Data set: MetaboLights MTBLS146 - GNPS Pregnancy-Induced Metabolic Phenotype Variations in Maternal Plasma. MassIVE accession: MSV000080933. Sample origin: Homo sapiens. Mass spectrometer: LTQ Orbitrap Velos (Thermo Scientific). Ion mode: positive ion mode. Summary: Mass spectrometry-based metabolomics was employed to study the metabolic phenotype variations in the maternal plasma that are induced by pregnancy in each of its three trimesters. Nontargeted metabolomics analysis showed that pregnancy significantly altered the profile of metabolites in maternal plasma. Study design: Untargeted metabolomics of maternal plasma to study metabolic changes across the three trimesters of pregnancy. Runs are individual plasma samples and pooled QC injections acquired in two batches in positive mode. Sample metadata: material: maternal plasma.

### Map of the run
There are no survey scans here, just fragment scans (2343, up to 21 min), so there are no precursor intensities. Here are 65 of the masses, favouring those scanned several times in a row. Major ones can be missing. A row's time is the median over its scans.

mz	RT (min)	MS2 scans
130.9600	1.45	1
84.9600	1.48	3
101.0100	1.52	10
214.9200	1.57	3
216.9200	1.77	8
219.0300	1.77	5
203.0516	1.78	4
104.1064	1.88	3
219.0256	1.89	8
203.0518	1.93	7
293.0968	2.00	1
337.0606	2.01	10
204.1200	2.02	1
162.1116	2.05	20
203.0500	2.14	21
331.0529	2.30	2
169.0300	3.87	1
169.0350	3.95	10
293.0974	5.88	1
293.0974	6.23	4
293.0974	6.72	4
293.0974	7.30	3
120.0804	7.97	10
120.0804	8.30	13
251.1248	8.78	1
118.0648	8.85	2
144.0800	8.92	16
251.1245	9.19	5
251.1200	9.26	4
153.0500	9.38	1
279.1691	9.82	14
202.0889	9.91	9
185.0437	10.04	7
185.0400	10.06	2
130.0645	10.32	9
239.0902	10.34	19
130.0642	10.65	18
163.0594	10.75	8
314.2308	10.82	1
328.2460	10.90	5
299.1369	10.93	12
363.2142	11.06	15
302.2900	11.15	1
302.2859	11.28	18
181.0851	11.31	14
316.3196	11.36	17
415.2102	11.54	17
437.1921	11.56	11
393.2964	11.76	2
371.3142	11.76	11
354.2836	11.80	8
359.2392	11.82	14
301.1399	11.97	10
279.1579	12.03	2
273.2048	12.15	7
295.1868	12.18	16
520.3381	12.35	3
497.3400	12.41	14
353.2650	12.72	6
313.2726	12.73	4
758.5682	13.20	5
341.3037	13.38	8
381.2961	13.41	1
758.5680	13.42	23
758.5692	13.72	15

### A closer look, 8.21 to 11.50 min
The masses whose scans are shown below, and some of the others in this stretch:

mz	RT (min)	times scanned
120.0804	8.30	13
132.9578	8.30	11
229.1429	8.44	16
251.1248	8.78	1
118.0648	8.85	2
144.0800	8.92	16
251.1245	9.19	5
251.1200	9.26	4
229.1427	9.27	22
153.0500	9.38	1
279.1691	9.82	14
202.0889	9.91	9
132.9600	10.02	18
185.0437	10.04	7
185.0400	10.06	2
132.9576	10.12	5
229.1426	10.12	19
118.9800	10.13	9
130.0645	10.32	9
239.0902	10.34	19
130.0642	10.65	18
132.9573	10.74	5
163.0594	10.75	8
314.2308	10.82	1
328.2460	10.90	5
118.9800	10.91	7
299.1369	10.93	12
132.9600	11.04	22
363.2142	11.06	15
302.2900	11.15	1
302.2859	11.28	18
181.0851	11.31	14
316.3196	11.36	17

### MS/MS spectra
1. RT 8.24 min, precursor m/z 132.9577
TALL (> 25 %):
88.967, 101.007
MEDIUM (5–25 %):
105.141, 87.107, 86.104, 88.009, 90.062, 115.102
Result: Reads as inorganic or metal-containing ion. A better scan would help confirm this.

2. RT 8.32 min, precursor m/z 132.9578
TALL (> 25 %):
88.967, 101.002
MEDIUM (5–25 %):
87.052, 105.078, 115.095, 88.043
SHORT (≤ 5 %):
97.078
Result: Reads as inorganic or metal-containing ion. A better scan would help confirm this.

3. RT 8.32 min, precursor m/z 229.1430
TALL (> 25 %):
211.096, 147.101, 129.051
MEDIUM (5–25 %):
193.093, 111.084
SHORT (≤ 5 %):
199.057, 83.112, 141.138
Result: Best ion formula, uncertain: C12H21O4+. A better scan would help confirm this. Some main peaks are unassigned, so the spectrum may be mixed.

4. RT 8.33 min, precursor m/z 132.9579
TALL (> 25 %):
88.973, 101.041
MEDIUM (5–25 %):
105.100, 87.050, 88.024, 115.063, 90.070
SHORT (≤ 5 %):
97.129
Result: Reads as inorganic or metal-containing ion. A better scan would help confirm this.

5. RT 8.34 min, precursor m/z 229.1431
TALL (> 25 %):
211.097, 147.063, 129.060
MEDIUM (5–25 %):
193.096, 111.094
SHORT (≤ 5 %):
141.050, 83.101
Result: The ion is C12H21O4+. A better scan would help confirm this. Some main peaks are unassigned, so the spectrum may be mixed.

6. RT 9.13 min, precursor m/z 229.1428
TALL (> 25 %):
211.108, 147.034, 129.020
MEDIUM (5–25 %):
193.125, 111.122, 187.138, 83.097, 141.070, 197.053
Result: Best ion formula, uncertain: C12H21O4+. A better scan would help confirm this. Some main peaks are unassigned, so the spectrum may be mixed.

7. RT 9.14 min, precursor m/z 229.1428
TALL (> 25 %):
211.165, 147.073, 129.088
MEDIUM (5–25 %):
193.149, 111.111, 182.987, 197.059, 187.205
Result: Best ion formula, uncertain: C12H21O4+. A better scan would help confirm this. Some main peaks are unassigned, so the spectrum may be mixed.

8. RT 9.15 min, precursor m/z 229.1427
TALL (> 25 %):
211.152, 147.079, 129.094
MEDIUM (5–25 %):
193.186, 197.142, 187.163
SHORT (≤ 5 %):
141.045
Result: Best ion formula, uncertain: C12H21O4+. A better scan would help confirm this. Some main peaks are unassigned, so the spectrum may be mixed.

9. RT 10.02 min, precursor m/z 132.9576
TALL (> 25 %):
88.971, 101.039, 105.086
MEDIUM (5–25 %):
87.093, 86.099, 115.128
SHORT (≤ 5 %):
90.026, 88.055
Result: Reads as inorganic or metal-containing ion. A better scan would help confirm this.

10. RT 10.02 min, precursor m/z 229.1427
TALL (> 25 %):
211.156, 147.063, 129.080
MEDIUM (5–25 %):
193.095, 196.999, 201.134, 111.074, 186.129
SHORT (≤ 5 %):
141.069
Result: Best ion formula, uncertain: C12H21O4+. A better scan would help confirm this. Some main peaks are unassigned, so the spectrum may be mixed.

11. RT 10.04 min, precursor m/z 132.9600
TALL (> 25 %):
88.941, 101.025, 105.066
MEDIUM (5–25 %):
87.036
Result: Reads as inorganic or metal-containing ion. A better scan would help confirm this.

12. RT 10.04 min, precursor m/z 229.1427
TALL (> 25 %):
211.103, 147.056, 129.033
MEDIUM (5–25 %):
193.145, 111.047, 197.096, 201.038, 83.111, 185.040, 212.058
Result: The ion is C12H21O4+. A better scan would help confirm this. Some main peaks are unassigned, so the spectrum may be mixed.

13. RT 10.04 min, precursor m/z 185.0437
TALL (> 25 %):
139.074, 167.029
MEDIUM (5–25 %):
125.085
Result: The ion is C8H9O5+. A better scan would help confirm this. Some main peaks are unassigned, so the spectrum may be mixed.

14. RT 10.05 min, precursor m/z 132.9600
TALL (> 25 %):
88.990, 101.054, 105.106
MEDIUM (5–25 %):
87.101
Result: Reads as inorganic or metal-containing ion. A better scan would help confirm this.

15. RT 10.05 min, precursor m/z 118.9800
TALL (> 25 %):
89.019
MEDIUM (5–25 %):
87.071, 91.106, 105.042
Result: Reads as inorganic or metal-containing ion. A better scan would help confirm this.

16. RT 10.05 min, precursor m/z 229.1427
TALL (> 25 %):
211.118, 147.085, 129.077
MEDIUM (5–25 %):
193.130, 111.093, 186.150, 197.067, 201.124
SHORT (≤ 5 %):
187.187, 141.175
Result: The ion is C12H21O4+. A better scan would help confirm this. Some main peaks are unassigned, so the spectrum may be mixed.

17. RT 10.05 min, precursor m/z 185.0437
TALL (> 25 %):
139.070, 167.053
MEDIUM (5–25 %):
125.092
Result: The ion is C8H9O5+. A better scan would help confirm this. Some main peaks are unassigned, so the spectrum may be mixed.

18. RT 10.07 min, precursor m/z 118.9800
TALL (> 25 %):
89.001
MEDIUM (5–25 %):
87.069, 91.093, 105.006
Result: Reads as inorganic or metal-containing ion. A better scan would help confirm this.

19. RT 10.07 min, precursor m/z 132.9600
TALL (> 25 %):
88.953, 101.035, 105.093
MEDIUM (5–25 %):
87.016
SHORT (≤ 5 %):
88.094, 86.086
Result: Reads as inorganic or metal-containing ion. A better scan would help confirm this.

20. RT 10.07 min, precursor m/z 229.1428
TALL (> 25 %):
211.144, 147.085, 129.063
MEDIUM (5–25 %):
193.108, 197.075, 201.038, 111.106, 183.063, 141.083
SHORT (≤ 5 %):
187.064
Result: Best ion formula, uncertain: C12H21O4+. A better scan would help confirm this. Some main peaks are unassigned, so the spectrum may be mixed.

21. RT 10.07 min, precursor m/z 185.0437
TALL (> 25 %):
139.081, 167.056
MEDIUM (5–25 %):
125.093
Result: The ion is C8H9O5+. A better scan would help confirm this. Some main peaks are unassigned, so the spectrum may be mixed.

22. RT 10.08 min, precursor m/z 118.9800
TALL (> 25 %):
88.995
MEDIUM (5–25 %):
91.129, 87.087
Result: Reads as inorganic or metal-containing ion. A better scan would help confirm this.

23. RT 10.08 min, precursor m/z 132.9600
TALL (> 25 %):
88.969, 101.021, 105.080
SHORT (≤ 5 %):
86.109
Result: Reads as inorganic or metal-containing ion. A better scan would help confirm this.

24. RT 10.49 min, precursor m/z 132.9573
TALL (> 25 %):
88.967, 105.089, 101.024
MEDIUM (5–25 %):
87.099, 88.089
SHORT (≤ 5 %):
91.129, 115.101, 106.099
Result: Reads as inorganic or metal-containing ion. A better scan would help confirm this.

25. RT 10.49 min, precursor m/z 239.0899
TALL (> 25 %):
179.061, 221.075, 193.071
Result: Best ion formula, uncertain: C12H15O5+. A better scan would help confirm this. Some main peaks are unassigned, so the spectrum may be mixed.

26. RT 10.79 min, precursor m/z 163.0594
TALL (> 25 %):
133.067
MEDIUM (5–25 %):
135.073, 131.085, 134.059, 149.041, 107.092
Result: Best ion formula, uncertain: C6H11O5+. A better scan would help confirm this. Some main peaks are unassigned, so the spectrum may be mixed.

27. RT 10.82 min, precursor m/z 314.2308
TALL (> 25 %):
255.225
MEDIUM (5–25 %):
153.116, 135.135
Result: Best ion formula, uncertain: C17H32NO4+. A better scan would help confirm this. Some main peaks are unassigned, so the spectrum may be mixed.

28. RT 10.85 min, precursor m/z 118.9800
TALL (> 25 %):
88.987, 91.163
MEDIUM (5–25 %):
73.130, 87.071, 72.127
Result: Reads as inorganic or metal-containing ion. A better scan would help confirm this.

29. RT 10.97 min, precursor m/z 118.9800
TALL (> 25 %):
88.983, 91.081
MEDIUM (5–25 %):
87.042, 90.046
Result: Reads as inorganic or metal-containing ion. A better scan would help confirm this.

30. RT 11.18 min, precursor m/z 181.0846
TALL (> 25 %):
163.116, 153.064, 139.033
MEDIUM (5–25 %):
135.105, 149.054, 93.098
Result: Best ion formula, uncertain: C10H13O3+. A better scan would help confirm this. Some main peaks are unassigned, so the spectrum may be mixed.

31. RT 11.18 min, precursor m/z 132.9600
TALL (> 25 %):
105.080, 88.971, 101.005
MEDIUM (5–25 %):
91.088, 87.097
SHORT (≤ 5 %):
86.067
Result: Reads as inorganic or metal-containing ion. A better scan would help confirm this.

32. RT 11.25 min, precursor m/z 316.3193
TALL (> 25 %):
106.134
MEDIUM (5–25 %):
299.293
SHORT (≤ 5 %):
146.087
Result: Best ion formula, uncertain: C19H42NO2+. A better scan would help confirm this. Some main peaks are unassigned, so the spectrum may be mixed.

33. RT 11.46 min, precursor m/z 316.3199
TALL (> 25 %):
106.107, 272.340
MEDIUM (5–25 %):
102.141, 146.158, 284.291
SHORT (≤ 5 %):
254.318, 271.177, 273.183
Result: Best ion formula, uncertain: C19H42NO2+. A better scan would help confirm this. Some main peaks are unassigned, so the spectrum may be mixed.

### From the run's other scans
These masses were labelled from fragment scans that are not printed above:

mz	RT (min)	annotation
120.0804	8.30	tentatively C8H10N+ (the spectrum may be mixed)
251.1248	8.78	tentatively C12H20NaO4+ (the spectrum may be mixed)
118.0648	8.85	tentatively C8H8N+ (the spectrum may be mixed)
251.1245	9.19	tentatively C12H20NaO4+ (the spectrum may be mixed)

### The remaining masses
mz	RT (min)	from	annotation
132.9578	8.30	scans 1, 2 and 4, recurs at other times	probably an inorganic or metal-containing ion (perhaps background, or a peak's tail)
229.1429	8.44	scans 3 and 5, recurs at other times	tentatively C12H21O4+ (the spectrum may be mixed) (perhaps background, or a peak's tail)
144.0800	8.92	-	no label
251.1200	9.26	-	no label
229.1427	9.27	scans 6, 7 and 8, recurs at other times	tentatively C12H21O4+ (the spectrum may be mixed) (perhaps background, or a peak's tail)
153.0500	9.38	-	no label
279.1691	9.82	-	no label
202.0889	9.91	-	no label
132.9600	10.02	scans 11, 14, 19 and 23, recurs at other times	probably an inorganic or metal-containing ion (perhaps background, or a peak's tail)
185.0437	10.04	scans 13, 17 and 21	probably C8H9O5+ (the spectrum may be mixed)
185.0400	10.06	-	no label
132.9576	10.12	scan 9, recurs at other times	probably an inorganic or metal-containing ion (perhaps background, or a peak's tail)
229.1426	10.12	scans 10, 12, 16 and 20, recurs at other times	tentatively C12H21O4+ (the spectrum may be mixed) (perhaps background, or a peak's tail)
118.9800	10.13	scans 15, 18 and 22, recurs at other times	probably an inorganic or metal-containing ion (perhaps background, or a peak's tail)
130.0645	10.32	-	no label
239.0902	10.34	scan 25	tentatively C12H15O5+ (the spectrum may be mixed)
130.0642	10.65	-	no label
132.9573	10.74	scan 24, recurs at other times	probably an inorganic or metal-containing ion (perhaps background, or a peak's tail)
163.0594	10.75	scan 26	tentatively C6H11O5+ (the spectrum may be mixed)
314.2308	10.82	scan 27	tentatively C17H32NO4+ (the spectrum may be mixed)
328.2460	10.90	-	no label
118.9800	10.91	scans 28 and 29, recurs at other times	probably an inorganic or metal-containing ion (perhaps background, or a peak's tail)
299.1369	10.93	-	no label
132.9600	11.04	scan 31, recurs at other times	probably an inorganic or metal-containing ion (perhaps background, or a peak's tail)
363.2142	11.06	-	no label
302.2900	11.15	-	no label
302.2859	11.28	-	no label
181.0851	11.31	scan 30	tentatively C10H13O3+ (the spectrum may be mixed)
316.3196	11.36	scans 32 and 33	tentatively C19H42NO2+ (the spectrum may be mixed)